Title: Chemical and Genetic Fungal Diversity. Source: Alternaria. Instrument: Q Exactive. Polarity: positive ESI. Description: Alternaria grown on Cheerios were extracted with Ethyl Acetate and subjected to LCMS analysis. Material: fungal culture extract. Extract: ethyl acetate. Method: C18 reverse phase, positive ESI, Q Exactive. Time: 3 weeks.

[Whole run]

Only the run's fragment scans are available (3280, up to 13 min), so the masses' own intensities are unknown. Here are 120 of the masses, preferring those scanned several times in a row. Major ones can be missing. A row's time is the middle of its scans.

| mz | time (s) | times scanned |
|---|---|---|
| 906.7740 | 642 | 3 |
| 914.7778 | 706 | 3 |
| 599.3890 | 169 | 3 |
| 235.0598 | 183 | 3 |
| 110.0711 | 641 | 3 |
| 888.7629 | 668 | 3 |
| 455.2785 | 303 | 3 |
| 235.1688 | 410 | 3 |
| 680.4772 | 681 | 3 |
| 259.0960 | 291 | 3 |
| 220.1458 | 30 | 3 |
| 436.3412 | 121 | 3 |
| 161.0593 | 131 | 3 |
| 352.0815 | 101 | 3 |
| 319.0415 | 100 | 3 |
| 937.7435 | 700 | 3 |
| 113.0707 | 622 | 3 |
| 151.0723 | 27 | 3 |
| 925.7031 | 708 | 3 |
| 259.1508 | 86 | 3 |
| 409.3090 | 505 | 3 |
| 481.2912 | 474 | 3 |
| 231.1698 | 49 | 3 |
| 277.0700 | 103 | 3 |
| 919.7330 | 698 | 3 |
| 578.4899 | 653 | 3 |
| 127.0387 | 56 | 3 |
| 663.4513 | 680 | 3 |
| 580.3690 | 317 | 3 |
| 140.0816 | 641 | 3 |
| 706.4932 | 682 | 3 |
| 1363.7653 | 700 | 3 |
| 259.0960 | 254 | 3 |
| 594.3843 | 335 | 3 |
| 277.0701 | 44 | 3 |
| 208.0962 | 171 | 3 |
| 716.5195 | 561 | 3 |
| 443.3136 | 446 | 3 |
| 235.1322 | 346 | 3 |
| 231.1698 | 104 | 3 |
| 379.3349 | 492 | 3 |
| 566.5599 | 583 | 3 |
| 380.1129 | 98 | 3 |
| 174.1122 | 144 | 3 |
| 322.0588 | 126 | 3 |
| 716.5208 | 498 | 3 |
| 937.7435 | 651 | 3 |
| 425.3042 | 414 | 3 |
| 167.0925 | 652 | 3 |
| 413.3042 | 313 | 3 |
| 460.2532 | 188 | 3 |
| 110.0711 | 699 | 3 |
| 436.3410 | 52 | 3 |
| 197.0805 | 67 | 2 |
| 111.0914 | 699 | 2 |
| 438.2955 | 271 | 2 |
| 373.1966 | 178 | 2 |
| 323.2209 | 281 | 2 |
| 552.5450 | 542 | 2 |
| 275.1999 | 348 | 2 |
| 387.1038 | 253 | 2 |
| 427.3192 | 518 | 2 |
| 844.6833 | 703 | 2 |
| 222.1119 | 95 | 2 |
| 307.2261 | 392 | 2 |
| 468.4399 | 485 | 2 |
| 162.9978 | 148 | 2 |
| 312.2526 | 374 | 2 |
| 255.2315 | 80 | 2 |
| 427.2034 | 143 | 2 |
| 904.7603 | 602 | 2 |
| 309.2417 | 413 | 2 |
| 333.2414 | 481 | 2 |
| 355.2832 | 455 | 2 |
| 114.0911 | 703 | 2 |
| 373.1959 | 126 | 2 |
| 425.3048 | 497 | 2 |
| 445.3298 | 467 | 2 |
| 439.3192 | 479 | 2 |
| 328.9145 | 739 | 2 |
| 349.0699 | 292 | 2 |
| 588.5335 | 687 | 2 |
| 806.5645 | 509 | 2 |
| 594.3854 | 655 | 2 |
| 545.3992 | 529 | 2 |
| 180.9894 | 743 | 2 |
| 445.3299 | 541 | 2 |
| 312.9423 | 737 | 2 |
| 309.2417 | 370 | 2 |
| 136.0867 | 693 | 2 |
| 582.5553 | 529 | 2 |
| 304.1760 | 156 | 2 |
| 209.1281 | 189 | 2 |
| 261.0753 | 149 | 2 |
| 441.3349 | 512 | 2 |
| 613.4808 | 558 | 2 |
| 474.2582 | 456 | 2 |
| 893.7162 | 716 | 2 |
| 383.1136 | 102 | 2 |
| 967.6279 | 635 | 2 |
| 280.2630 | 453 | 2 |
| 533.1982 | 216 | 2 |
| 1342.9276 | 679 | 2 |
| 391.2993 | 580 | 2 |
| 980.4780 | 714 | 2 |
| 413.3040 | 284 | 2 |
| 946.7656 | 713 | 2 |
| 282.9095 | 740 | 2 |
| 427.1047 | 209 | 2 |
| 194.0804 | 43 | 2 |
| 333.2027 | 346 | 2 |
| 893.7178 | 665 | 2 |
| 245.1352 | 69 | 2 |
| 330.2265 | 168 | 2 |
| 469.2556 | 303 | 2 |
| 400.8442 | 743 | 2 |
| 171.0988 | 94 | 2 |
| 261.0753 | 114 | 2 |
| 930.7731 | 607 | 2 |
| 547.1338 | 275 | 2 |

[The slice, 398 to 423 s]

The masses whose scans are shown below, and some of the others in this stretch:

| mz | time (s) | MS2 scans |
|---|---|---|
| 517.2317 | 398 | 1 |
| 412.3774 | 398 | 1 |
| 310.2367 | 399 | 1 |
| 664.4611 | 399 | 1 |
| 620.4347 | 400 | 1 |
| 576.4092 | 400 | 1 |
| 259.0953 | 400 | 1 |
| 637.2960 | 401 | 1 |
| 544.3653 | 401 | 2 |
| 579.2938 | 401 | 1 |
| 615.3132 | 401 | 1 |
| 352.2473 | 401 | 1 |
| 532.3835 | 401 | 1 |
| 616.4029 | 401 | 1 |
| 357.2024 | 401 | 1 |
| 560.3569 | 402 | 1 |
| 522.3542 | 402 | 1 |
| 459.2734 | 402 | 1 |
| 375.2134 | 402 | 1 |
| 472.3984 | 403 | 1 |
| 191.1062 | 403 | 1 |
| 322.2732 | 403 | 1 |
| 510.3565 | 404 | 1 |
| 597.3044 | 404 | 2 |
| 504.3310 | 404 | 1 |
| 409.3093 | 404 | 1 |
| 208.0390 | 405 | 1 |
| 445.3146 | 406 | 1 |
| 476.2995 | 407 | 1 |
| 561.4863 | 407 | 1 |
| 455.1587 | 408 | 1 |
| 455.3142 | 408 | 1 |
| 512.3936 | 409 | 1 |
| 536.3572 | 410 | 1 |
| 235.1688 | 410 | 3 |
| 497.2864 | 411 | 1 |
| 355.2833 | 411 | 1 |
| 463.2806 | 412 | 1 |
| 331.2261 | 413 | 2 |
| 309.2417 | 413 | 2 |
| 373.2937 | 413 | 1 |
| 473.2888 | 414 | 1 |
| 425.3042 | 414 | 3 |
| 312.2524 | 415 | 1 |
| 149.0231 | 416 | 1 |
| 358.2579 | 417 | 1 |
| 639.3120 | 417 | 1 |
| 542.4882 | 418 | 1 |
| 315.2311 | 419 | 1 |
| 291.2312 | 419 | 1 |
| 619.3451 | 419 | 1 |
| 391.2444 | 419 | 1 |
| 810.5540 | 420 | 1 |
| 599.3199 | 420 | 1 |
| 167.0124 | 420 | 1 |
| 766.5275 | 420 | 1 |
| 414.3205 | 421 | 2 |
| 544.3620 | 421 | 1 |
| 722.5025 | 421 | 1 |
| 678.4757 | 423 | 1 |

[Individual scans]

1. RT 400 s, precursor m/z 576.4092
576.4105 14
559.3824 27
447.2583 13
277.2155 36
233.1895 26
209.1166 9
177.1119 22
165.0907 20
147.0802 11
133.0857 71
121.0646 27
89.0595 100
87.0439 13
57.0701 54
Tentatively Anapoe-X-114, CC(C)(C)CC(C)(C)c1ccc(OCCOCCOCCOCCOCCOCCOCCOCCO)cc1 (C30H54O9, [M+NH4]+). (p = 0.54).
Assigned peaks:
  57.0701 = C4H9+
  87.0439 = C4H7O2+
  89.0595 = C4H9O2+
  121.0646 = C8H9O+
  133.0857 = C6H13O3+
  147.0802 = C10H11O+
  165.0907 = C10H13O2+
  177.1119 = C8H17O4+
  209.1166 = C12H17O3+
  233.1895 = C16H25O+
  277.2155 = C18H29O2+
  447.2583 = C22H39O9+
  559.3824 = C30H55O9+
  576.4105 = precursor
Candidates for C30H54O9 [M+NH4]+, with the chance of each:
  Anapoe-X-114, CC(C)(C)CC(C)(C)c1ccc(OCCOCCOCCOCCOCCOCCOCCOCCO)cc1 0.54
  CCCCCCCCc1ccc(OCCOCCOCCOCCOCCOCCOCCOCCO)cc1 0.11
  none of these 0.35

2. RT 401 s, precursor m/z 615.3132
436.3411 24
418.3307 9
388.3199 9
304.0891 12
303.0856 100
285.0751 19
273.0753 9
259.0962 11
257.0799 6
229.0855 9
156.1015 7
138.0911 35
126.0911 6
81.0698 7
Likely formula C34H46O10 ([M+H]+, ion C34H47O10+). This ion alone may not settle the call. (p = 0.86).
Assigned peaks:
  81.0698 = C6H9+
  229.0855 = C14H13O3+
  257.0799 = C15H13O4+
  259.0962 = C15H15O4+
  273.0753 = C15H13O5+
  285.0751 = C16H13O5+
  303.0856 = C16H15O6+

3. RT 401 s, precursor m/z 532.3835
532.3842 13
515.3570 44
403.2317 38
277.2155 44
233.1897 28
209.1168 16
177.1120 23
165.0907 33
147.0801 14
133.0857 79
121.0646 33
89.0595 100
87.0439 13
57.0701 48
Likely CC(C)(C)CC(C)(C)c1ccc(OCCOCCOCCOCCOCCOCCOCCO)cc1 (C28H50O8, [M+NH4]+). (p = 0.78).
Assigned peaks:
  57.0701 = C4H9+ (*C(C)(C)C)
  87.0439 = C4H7O2+
  121.0646 = C8H9O+
  147.0801 = C10H11O+
  165.0907 = C10H13O2+
  209.1168 = C12H17O3+
  233.1897 = C16H25O+ (*CCOc1ccc(C(C)(C)CC(C)(C)C)cc1)
  277.2155 = C18H29O2+ (*CCOCCOc1ccc(C(C)(C)CC(C)(C)C)cc1)
  403.2317 = C20H35O8+ (*c1ccc(OCCOCCOCCOCCOCCOCCOCCO)cc1)
  515.3570 = C28H51O8+
  532.3842 = precursor
Candidates for C28H50O8 [M+NH4]+, with the chance of each:
  CC(C)(C)CC(C)(C)c1ccc(OCCOCCOCCOCCOCCOCCOCCO)cc1 0.78
  none of these 0.22

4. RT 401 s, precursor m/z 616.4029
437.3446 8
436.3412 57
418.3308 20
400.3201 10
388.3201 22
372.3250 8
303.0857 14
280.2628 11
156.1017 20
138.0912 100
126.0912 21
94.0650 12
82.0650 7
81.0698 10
Likely formula C32H57NO10 ([M+H]+, ion C32H58NO10+). (p = 0.89).
Assigned peaks:
  81.0698 = C6H9+
  82.0650 = C5H8N+
  94.0650 = C6H8N+
  126.0912 = C7H12NO+
  138.0912 = C8H12NO+
  156.1017 = C8H14NO2+
  280.2628 = C18H34NO+
  303.0857 = C16H15O6+
  372.3250 = C25H42NO+
  388.3201 = C25H42NO2+
  418.3308 = C26H44NO3+
  436.3412 = C26H46NO4+

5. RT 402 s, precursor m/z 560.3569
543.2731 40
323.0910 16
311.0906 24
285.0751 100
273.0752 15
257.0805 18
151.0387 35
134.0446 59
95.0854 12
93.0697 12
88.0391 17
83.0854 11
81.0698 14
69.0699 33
Likely formula C32H49NO7 ([M+H]+, ion C32H50NO7+). This scan alone may not settle the call. (p = 0.75).
Assigned peaks:
  69.0699 = C5H9+
  81.0698 = C6H9+
  83.0854 = C6H11+
  88.0391 = C3H6NO2+
  93.0697 = C7H9+
  95.0854 = C7H11+
  134.0446 = C4H8NO4+
  151.0387 = C8H7O3+
  257.0805 = C15H13O4+
  273.0752 = C15H13O5+
  285.0751 = C16H13O5+

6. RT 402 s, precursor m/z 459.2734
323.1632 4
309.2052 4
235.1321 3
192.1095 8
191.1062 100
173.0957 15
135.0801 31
Likely CCCCOCCOCC(O)COc1ccc(C(C)(C)c2ccc(OCC3CO3)cc2)cc1 (C27H38O6, [M+H]+). (p = 0.71). Class: Benzene and substituted derivatives.
Assigned peaks:
  135.0801 = C9H11O+
  173.0957 = C12H13O+
  191.1062 = C12H15O2+ (*C(C)(C)c1ccc(OCC2CO2)cc1)
  309.2052 = C18H29O4+ (*C(C)(C)c1ccc(OCC(O)COCCOCCCC)cc1)
Candidates for C27H38O6 [M+H]+, with the chance of each:
  CCCCOCCOCC(O)COc1ccc(C(C)(C)c2ccc(OCC3CO3)cc2)cc1 0.71
  none of these 0.29

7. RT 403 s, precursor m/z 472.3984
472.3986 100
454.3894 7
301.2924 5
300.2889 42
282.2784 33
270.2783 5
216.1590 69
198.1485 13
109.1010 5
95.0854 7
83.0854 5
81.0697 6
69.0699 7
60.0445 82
A weak lead: Cer 27:1;O4, C27H53NO5, [M+H]+. (p = 0.68).
Assigned peaks:
  60.0445 = C2H6NO+
  69.0699 = C5H9+
  81.0697 = C6H9+
  83.0854 = C6H11+
  95.0854 = C7H11+
  109.1010 = C8H13+
  198.1485 = C11H20NO2+
  216.1590 = C11H22NO3+
  270.2783 = C17H36NO+
  282.2784 = C18H36NO+
  300.2889 = C18H38NO2+
  454.3894 = C27H52NO4+
  472.3986 = precursor

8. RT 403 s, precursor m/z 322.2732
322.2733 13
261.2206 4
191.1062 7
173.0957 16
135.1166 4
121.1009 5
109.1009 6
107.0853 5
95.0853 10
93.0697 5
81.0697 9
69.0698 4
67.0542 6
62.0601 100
A weak lead: NAE 18:3, C20H35NO2, [M+H]+. (p = 0.96).
Assigned peaks:
  62.0601 = C2H8NO+
  67.0542 = C5H7+
  81.0697 = C6H9+
  93.0697 = C7H9+
  95.0853 = C7H11+
  107.0853 = C8H11+
  109.1009 = C8H13+
  173.0957 = C12H13O+
  322.2733 = precursor

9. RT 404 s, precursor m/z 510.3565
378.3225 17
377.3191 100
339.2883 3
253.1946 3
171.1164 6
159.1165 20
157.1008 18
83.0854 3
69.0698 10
Ion formula probably C32H48NO4+. (p = 0.88).
Assigned peaks:
  69.0698 = C5H9+
  157.1008 = C12H13+
  159.1165 = C12H15+
  171.1164 = C13H15+
  377.3191 = C28H41+

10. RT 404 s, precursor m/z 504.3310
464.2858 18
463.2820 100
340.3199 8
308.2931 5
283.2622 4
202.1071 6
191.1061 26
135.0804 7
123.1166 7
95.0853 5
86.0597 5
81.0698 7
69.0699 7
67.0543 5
Ion formula probably C29H46NO6+. This scan alone may not settle the call. Some main peaks are unassigned, so the spectrum may be mixed.

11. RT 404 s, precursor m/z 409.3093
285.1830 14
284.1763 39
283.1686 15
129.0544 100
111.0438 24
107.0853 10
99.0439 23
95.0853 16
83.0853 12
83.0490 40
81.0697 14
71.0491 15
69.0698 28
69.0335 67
Composition C28H41O2+; not identified further. This scan alone may not settle the call. (p = 0.92).
Assigned peaks:
  69.0335 = C4H5O+
  69.0698 = C5H9+
  71.0491 = C4H7O+
  81.0697 = C6H9+
  83.0490 = C5H7O+
  83.0853 = C6H11+
  95.0853 = C7H11+
  99.0439 = C5H7O2+
  107.0853 = C8H11+
  111.0438 = C6H7O2+
  283.1686 = C19H23O2+
  284.1763 = C19H24O2+•

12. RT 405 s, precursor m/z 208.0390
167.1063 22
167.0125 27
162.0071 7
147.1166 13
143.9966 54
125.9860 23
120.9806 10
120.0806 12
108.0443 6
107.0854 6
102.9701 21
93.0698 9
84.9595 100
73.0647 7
Probably not a sample metabolite as such: calcium adduct ion, CaC7H10N3O2+. This scan alone may not settle the call. (p = 0.79)

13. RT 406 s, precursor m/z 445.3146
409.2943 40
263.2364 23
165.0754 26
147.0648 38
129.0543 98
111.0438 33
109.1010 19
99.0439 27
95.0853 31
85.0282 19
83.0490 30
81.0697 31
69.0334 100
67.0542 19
A weak lead: FA 18:2 ester of mannitol, C24H44O7, [M+H]+. (p = 0.51).
Assigned peaks:
  67.0542 = C5H7+
  69.0334 = C4H5O+
  81.0697 = C6H9+
  83.0490 = C5H7O+
  85.0282 = C4H5O2+
  95.0853 = C7H11+
  99.0439 = C5H7O2+
  109.1010 = C8H13+
  111.0438 = C6H7O2+
  129.0543 = C6H9O3+
  147.0648 = C6H11O4+
  165.0754 = C6H13O5+
  263.2364 = C18H31O+
  409.2943 = C24H41O5+

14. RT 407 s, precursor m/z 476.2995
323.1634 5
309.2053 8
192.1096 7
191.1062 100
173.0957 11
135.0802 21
Appears at about the same time as scan 6, and together they fit one molecule, C27H38O6, as [M+H]+ there and [M+NH4]+ here. Likely CCCCOCCOCC(O)COc1ccc(C(C)(C)c2ccc(OCC3CO3)cc2)cc1 (C27H38O6, [M+NH4]+). (p = 0.78).
Assigned peaks:
  135.0802 = C9H11O+
  173.0957 = C12H13O+
  191.1062 = C12H15O2+ (*C(C)(C)c1ccc(OCC2CO2)cc1)
  309.2053 = C18H29O4+ (*C(C)(C)c1ccc(OCC(O)COCCOCCCC)cc1)
Candidates for C27H38O6 [M+NH4]+, with the chance of each:
  CCCCOCCOCC(O)COc1ccc(C(C)(C)c2ccc(OCC3CO3)cc2)cc1 0.78
  none of these 0.22

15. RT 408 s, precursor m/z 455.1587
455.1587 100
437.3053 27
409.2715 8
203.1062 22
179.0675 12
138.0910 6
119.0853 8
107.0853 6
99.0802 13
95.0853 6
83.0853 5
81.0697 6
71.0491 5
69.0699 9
Likely formula C24H29ClO5 ([M+Na]+, ion C24H29ClNaO5+). This scan alone may not settle the call. (p = 0.75).
Assigned peaks:
  69.0699 = C5H9+
  71.0491 = C4H7O+
  81.0697 = C6H9+
  83.0853 = C6H11+
  95.0853 = C7H11+
  99.0802 = C6H11O+
  107.0853 = C8H11+
  119.0853 = C9H11+
  179.0675 = C8H12NaO3+
  203.1062 = C13H15O2+
  455.1587 = precursor

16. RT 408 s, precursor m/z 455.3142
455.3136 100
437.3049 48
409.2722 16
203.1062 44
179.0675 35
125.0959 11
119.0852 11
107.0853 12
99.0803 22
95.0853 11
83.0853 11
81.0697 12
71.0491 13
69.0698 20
Composition C29H43O4+; not identified further. This scan alone may not settle the call. (p = 0.93).
Assigned peaks:
  69.0698 = C5H9+
  71.0491 = C4H7O+
  81.0697 = C6H9+
  83.0853 = C6H11+
  95.0853 = C7H11+
  99.0803 = C6H11O+
  107.0853 = C8H11+
  119.0852 = C9H11+
  125.0959 = C8H13O+
  203.1062 = C13H15O2+
  409.2722 = C27H37O3+
  437.3049 = C29H41O3+
  455.3136 = precursor

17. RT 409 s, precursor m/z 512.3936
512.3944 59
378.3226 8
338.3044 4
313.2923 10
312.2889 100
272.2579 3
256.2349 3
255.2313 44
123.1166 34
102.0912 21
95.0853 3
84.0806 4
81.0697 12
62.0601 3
Likely formula C29H53NO6 ([M+H]+, ion C29H54NO6+). (p = 0.76).
Assigned peaks:
  81.0697 = C6H9+
  84.0806 = C5H10N+
  102.0912 = C5H12NO+
  123.1166 = C9H15+
  255.2313 = C16H31O2+
  312.2889 = C19H38NO2+
  338.3044 = C21H40NO2+
  512.3944 = precursor
Candidates for C29H53NO6 [M+H]+, with the chance of each:
  CCCCCCCCCCCCCC(=O)OCCN1C(C)(C)CC(OC(=O)CCC(=O)O)CC1(C)C (in silico) 0.17
  none of these 0.83

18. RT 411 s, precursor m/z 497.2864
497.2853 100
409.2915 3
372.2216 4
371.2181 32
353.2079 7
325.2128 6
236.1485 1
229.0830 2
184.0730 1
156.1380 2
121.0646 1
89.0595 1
Likely formula C28H42O6 ([M+Na]+, ion C28H42NaO6+). (p = 0.84). Class: Prenol lipids.
Assigned peaks:
  229.0830 = C12H14NaO3+
  325.2128 = C20H30NaO2+
  353.2079 = C21H30NaO3+
  371.2181 = C21H32NaO4+
  497.2853 = precursor

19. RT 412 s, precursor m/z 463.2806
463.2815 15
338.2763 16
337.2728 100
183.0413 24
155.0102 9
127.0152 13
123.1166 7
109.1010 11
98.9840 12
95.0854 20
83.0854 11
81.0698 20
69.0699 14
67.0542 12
[M+H]+ of C23H43O7P; a weak lead is CCCCCC=CCC=CCCCCCCCC(=O)OCC(O)COP(=O)(O)OCC or something close to it. (p = 0.59). Class: Glycerophospholipids.
Assigned peaks:
  67.0542 = C5H7+
  69.0699 = C5H9+
  81.0698 = C6H9+
  83.0854 = C6H11+
  95.0854 = C7H11+
  98.9840 = H4O4P+
  109.1010 = C8H13+
  123.1166 = C9H15+
  127.0152 = C2H8O4P+
  155.0102 = C3H8O5P+
  183.0413 = C5H12O5P+
  337.2728 = C21H37O3+
  463.2815 = precursor

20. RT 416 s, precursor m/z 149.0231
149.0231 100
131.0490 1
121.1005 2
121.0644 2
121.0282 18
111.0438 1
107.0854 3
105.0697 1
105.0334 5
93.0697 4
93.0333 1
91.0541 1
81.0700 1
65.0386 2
Composition C8H5O3+; not identified further. (p = 1.00).
Assigned peaks:
  65.0386 = C5H5+
  93.0333 = C6H5O+
  105.0334 = C7H5O+
  121.0282 = C7H5O2+
  149.0231 = precursor

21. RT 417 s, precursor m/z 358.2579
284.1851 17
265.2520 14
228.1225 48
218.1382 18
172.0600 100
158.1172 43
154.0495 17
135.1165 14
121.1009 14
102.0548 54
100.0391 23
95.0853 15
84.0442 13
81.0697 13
Ion formula probably C19H36NO5+. (p = 0.76).
Assigned peaks:
  81.0697 = C6H9+
  84.0442 = C4H6NO+
  95.0853 = C7H11+
  100.0391 = C4H6NO2+
  102.0548 = C4H8NO2+
  135.1165 = C10H15+
  154.0495 = C7H8NO3+
  158.1172 = C8H16NO2+
  172.0600 = C7H10NO4+
  218.1382 = C10H20NO4+
  228.1225 = C11H18NO4+
  265.2520 = C18H33O+
  284.1851 = C15H26NO4+

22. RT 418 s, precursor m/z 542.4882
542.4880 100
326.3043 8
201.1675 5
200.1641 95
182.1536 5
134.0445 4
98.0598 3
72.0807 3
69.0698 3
Ion formula probably C31H64N3O4+. (p = 0.58).
Assigned peaks:
  134.0445 = C4H8NO4+
  182.1536 = C11H20NO+
  200.1641 = C11H22NO2+
  326.3043 = C20H40NO2+
  542.4880 = precursor

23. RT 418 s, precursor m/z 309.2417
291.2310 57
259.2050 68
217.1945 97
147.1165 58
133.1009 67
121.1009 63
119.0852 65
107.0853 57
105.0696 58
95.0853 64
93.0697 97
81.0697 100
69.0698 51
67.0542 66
Composition C19H33O3+; not identified further. (p = 1.00).
Assigned peaks:
  67.0542 = C5H7+
  69.0698 = C5H9+
  81.0697 = C6H9+
  93.0697 = C7H9+
  95.0853 = C7H11+
  105.0696 = C8H9+
  107.0853 = C8H11+
  119.0852 = C9H11+
  133.1009 = C10H13+
  147.1165 = C11H15+
  217.1945 = C16H25+
  259.2050 = C18H27O+
  291.2310 = C19H31O2+

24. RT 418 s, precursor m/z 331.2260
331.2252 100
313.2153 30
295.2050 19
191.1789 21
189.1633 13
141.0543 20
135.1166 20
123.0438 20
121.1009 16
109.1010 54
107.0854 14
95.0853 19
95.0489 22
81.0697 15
Composition C21H31O3+; not identified further. (p = 1.00).
Assigned peaks:
  81.0697 = C6H9+
  95.0489 = C6H7O+
  95.0853 = C7H11+
  107.0854 = C8H11+
  109.1010 = C8H13+
  123.0438 = C7H7O2+
  135.1166 = C10H15+
  141.0543 = C7H9O3+
  189.1633 = C14H21+
  191.1789 = C14H23+
  295.2050 = C21H27O+
  313.2153 = C21H29O2+
  331.2252 = precursor

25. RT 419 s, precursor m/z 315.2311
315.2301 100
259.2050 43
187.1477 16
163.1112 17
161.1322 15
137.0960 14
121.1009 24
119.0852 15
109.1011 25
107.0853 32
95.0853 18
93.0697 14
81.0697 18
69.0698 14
Composition C21H31O2+; not identified further. (p = 0.99).
Assigned peaks:
  69.0698 = C5H9+
  81.0697 = C6H9+
  93.0697 = C7H9+
  95.0853 = C7H11+
  107.0853 = C8H11+
  109.1011 = C8H13+
  119.0852 = C9H11+
  137.0960 = C9H13O+
  161.1322 = C12H17+
  163.1112 = C11H15O+
  187.1477 = C14H19+
  259.2050 = C18H27O+
  315.2301 = precursor

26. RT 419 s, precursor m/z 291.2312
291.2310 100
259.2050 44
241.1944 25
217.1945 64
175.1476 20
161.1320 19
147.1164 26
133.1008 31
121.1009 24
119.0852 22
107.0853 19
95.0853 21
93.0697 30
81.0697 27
Composition C19H31O2+; not identified further. (p = 1.00).
Assigned peaks:
  81.0697 = C6H9+
  93.0697 = C7H9+
  95.0853 = C7H11+
  107.0853 = C8H11+
  119.0852 = C9H11+
  133.1008 = C10H13+
  147.1164 = C11H15+
  161.1320 = C12H17+
  175.1476 = C13H19+
  217.1945 = C16H25+
  241.1944 = C18H25+
  259.2050 = C18H27O+
  291.2310 = precursor

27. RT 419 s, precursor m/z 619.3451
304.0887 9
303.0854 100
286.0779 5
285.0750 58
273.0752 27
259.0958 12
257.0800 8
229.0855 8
Ranked ion formulas (unconfirmed): C34H51O10+, score 0.36. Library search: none.

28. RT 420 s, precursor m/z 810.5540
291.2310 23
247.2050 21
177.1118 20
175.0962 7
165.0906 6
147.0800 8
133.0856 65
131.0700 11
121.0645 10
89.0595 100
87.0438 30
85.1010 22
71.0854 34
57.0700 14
[M+NH4]+ of C41H76O14; a weak lead is CCCCCCCCCc1ccc(OCCOCCOCCOCCOCCOCCOCCOCCOCCOCCOCCOCCOCCO)cc1 or something close to it. (p = 0.52).
Assigned peaks:
  57.0700 = C4H9+
  71.0854 = C5H11+
  85.1010 = C6H13+
  87.0438 = C4H7O2+
  89.0595 = C4H9O2+
  121.0645 = C8H9O+
  131.0700 = C6H11O3+
  133.0856 = C6H13O3+
  147.0800 = C10H11O+
  165.0906 = C10H13O2+
  175.0962 = C8H15O4+
  177.1118 = C8H17O4+
  247.2050 = C17H27O+
  291.2310 = C19H31O2+
Candidates for C41H76O14 [M+NH4]+, with the chance of each:
  CCCCCCCCCc1ccc(OCCOCCOCCOCCOCCOCCOCCOCCOCCOCCOCCOCCOCCO)cc1 0.23
  CCCCCCC(C)(C)c1ccc(OCCOCCOCCOCCOCCOCCOCCOCCOCCOCCOCCOCCOCCO)cc1 0.05
  CCC(C)CCC(CC)c1ccc(OCCOCCOCCOCCOCCOCCOCCOCCOCCOCCOCCOCCOCCO)cc1 0.05
  CCCCCC(C)(CC)c1ccc(OCCOCCOCCOCCOCCOCCOCCOCCOCCOCCOCCOCCOCCO)cc1 0.03
  none of these 0.64

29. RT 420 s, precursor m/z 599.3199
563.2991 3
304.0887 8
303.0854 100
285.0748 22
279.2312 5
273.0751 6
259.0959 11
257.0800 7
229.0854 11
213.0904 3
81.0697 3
Likely formula C34H46O9 ([M+H]+, ion C34H47O9+). (p = 0.82).
Assigned peaks:
  229.0854 = C14H13O3+
  257.0800 = C15H13O4+
  259.0959 = C15H15O4+
  273.0751 = C15H13O5+
  279.2312 = C18H31O2+
  285.0748 = C16H13O5+
  303.0854 = C16H15O6+

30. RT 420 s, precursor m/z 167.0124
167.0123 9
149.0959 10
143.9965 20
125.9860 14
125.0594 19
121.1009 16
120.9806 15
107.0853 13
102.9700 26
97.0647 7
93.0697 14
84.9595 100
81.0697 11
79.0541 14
Reads as inorganic or metal-containing ion. This scan alone may not settle the call. (p = 0.78)

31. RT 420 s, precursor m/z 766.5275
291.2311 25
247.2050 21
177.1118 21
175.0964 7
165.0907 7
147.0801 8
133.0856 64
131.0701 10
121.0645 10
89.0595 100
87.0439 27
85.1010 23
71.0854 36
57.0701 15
[M+NH4]+ of C39H72O13; a weak lead is CCCCCCCCCc1ccc(OCCOCCOCCOCCOCCOCCOCCOCCOCCOCCOCCOCCO)cc1 or something close to it. (p = 0.52).
Assigned peaks:
  57.0701 = C4H9+
  71.0854 = C5H11+
  85.1010 = C6H13+
  87.0439 = C4H7O2+
  89.0595 = C4H9O2+
  121.0645 = C8H9O+
  131.0701 = C6H11O3+
  133.0856 = C6H13O3+
  147.0801 = C10H11O+
  165.0907 = C10H13O2+
  175.0964 = C8H15O4+
  177.1118 = C8H17O4+
  247.2050 = C17H27O+
  291.2311 = C19H31O2+
Candidates for C39H72O13 [M+NH4]+, with the chance of each:
  CCCCCCCCCc1ccc(OCCOCCOCCOCCOCCOCCOCCOCCOCCOCCOCCOCCO)cc1 0.33
  CCCCCCC(C)(C)c1ccc(OCCOCCOCCOCCOCCOCCOCCOCCOCCOCCOCCOCCO)cc1 0.04
  none of these 0.63

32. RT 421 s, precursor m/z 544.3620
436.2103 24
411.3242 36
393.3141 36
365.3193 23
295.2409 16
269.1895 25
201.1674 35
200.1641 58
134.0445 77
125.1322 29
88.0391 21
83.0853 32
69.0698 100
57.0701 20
Likely formula C32H49NO6 ([M+H]+, ion C32H50NO6+). This scan alone may not settle the call. (p = 0.78).
Assigned peaks:
  57.0701 = C4H9+
  69.0698 = C5H9+
  83.0853 = C6H11+
  88.0391 = C3H6NO2+
  125.1322 = C9H17+
  134.0445 = C4H8NO4+
  200.1641 = C11H22NO2+
  269.1895 = C19H25O+
  295.2409 = C22H31+
  365.3193 = C27H41+
  393.3141 = C28H41O+
  411.3242 = C28H43O2+

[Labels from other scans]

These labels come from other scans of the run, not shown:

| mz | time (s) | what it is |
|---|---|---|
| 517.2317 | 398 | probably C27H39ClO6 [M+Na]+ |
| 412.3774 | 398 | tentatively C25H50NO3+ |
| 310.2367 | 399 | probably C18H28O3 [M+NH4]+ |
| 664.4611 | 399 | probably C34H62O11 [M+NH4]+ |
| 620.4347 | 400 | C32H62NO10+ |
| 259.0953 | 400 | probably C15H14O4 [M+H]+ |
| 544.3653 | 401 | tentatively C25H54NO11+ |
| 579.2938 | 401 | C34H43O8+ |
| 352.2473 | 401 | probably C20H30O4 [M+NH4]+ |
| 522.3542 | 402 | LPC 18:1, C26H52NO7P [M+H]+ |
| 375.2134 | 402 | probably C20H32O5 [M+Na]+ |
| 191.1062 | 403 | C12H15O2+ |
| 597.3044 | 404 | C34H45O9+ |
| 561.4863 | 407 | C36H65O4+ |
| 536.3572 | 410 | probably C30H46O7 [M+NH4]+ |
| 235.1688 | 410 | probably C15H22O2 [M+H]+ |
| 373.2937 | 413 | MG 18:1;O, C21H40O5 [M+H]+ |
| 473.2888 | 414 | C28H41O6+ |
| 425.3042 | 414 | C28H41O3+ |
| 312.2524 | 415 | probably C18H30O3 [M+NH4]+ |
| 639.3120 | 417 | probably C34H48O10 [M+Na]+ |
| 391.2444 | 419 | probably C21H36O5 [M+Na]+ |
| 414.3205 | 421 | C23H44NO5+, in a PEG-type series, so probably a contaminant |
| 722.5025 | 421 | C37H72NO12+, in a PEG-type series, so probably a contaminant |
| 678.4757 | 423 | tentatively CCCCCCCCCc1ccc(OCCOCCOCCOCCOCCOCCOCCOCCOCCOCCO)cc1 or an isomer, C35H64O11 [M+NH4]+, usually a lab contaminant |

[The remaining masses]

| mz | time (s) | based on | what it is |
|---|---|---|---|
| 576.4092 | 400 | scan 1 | tentatively Anapoe-X-114, C30H54O9 [M+NH4]+, usually a lab contaminant |
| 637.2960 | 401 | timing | probably [M+Na]+ of the molecule that gives 615.3132 (C34H46O10) |
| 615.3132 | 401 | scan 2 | probably C34H46O10 [M+H]+ |
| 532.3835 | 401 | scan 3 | likely CC(C)(C)CC(C)(C)c1ccc(OCCOCCOCCOCCOCCOCCOCCO)cc1, C28H50O8 [M+NH4]+, usually a lab contaminant |
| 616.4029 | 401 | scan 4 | probably C32H57NO10 [M+H]+ |
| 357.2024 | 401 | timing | probably [M+Na]+ of the molecule that gives 352.2473 (C20H30O4) |
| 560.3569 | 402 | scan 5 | probably C32H49NO7 [M+H]+ |
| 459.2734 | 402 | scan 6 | likely CCCCOCCOCC(O)COc1ccc(C(C)(C)c2ccc(OCC3CO3)cc2)cc1, C27H38O6 [M+H]+, usually a lab contaminant |
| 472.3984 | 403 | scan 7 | tentatively Cer 27:1;O4, C27H53NO5 [M+H]+ |
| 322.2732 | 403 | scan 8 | tentatively NAE 18:3, C20H35NO2 [M+H]+ |
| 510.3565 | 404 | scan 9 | tentatively C32H48NO4+ |
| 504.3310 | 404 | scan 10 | tentatively C29H46NO6+ (the spectrum may be mixed) |
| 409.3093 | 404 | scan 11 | probably C28H41O2+ |
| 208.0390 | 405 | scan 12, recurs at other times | probably a calcium adduct ion (perhaps background, or a peak's tail) |
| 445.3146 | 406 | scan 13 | tentatively FA 18:2 ester of mannitol, C24H44O7 [M+H]+ |
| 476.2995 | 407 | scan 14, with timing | probably [M+NH4]+ of the molecule that gives 459.2734 (C27H38O6), usually a lab contaminant |
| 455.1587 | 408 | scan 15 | probably C24H29ClO5 [M+Na]+ |
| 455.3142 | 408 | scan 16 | probably C29H43O4+ |
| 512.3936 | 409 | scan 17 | probably C29H53NO6 [M+H]+ |
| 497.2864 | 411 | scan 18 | probably C28H42O6 [M+Na]+ |
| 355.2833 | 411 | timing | probably [M+H-H2O]+ of the molecule that gives 373.2937 (MG 18:1;O) |
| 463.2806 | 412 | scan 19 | tentatively CCCCCC=CCC=CCCCCCCCC(=O)OCC(O)COP(=O)(O)OCC or an isomer, C23H43O7P [M+H]+ |
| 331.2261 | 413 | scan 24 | C21H31O3+ |
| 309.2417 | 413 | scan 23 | C19H33O3+ |
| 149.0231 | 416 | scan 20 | C8H5O3+ |
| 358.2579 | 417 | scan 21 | tentatively C19H36NO5+ |
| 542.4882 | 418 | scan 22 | tentatively C31H64N3O4+ |
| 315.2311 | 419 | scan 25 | C21H31O2+ |
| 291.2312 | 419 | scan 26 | C19H31O2+ |
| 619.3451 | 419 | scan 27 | not assigned |
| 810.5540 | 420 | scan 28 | tentatively CCCCCCCCCc1ccc(OCCOCCOCCOCCOCCOCCOCCOCCOCCOCCOCCOCCOCCO)cc1 or an isomer, C41H76O14 [M+NH4]+, usually a lab contaminant |
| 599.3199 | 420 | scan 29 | probably C34H46O9 [M+H]+ |
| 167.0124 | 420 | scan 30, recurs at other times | probably an inorganic or metal-containing ion (perhaps background, or a peak's tail) |
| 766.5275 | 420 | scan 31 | tentatively CCCCCCCCCc1ccc(OCCOCCOCCOCCOCCOCCOCCOCCOCCOCCOCCOCCO)cc1 or an isomer, C39H72O13 [M+NH4]+, usually a lab contaminant |
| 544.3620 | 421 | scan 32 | probably C32H49NO6 [M+H]+ |

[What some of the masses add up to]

- At 401 s, 2 masses probably come from one molecule, C34H46O10: 615.3132 [M+H]+ and 637.2960 [M+Na]+.
- At 401 s, 2 masses probably come from one molecule, C20H30O4: 352.2473 [M+NH4]+ and 357.2024 [M+Na]+.
- At 402 s, 2 masses probably come from one molecule, likely CCCCOCCOCC(O)COc1ccc(C(C)(C)c2ccc(OCC3CO3)cc2)cc1 (C27H38O6), usually a lab contaminant: 459.2734 [M+H]+ and 476.2995 [M+NH4]+.
- At 413 s, 2 masses probably come from one molecule, MG 18:1;O (C21H40O5): 373.2937 [M+H]+ and 355.2833 [M+H-H2O]+.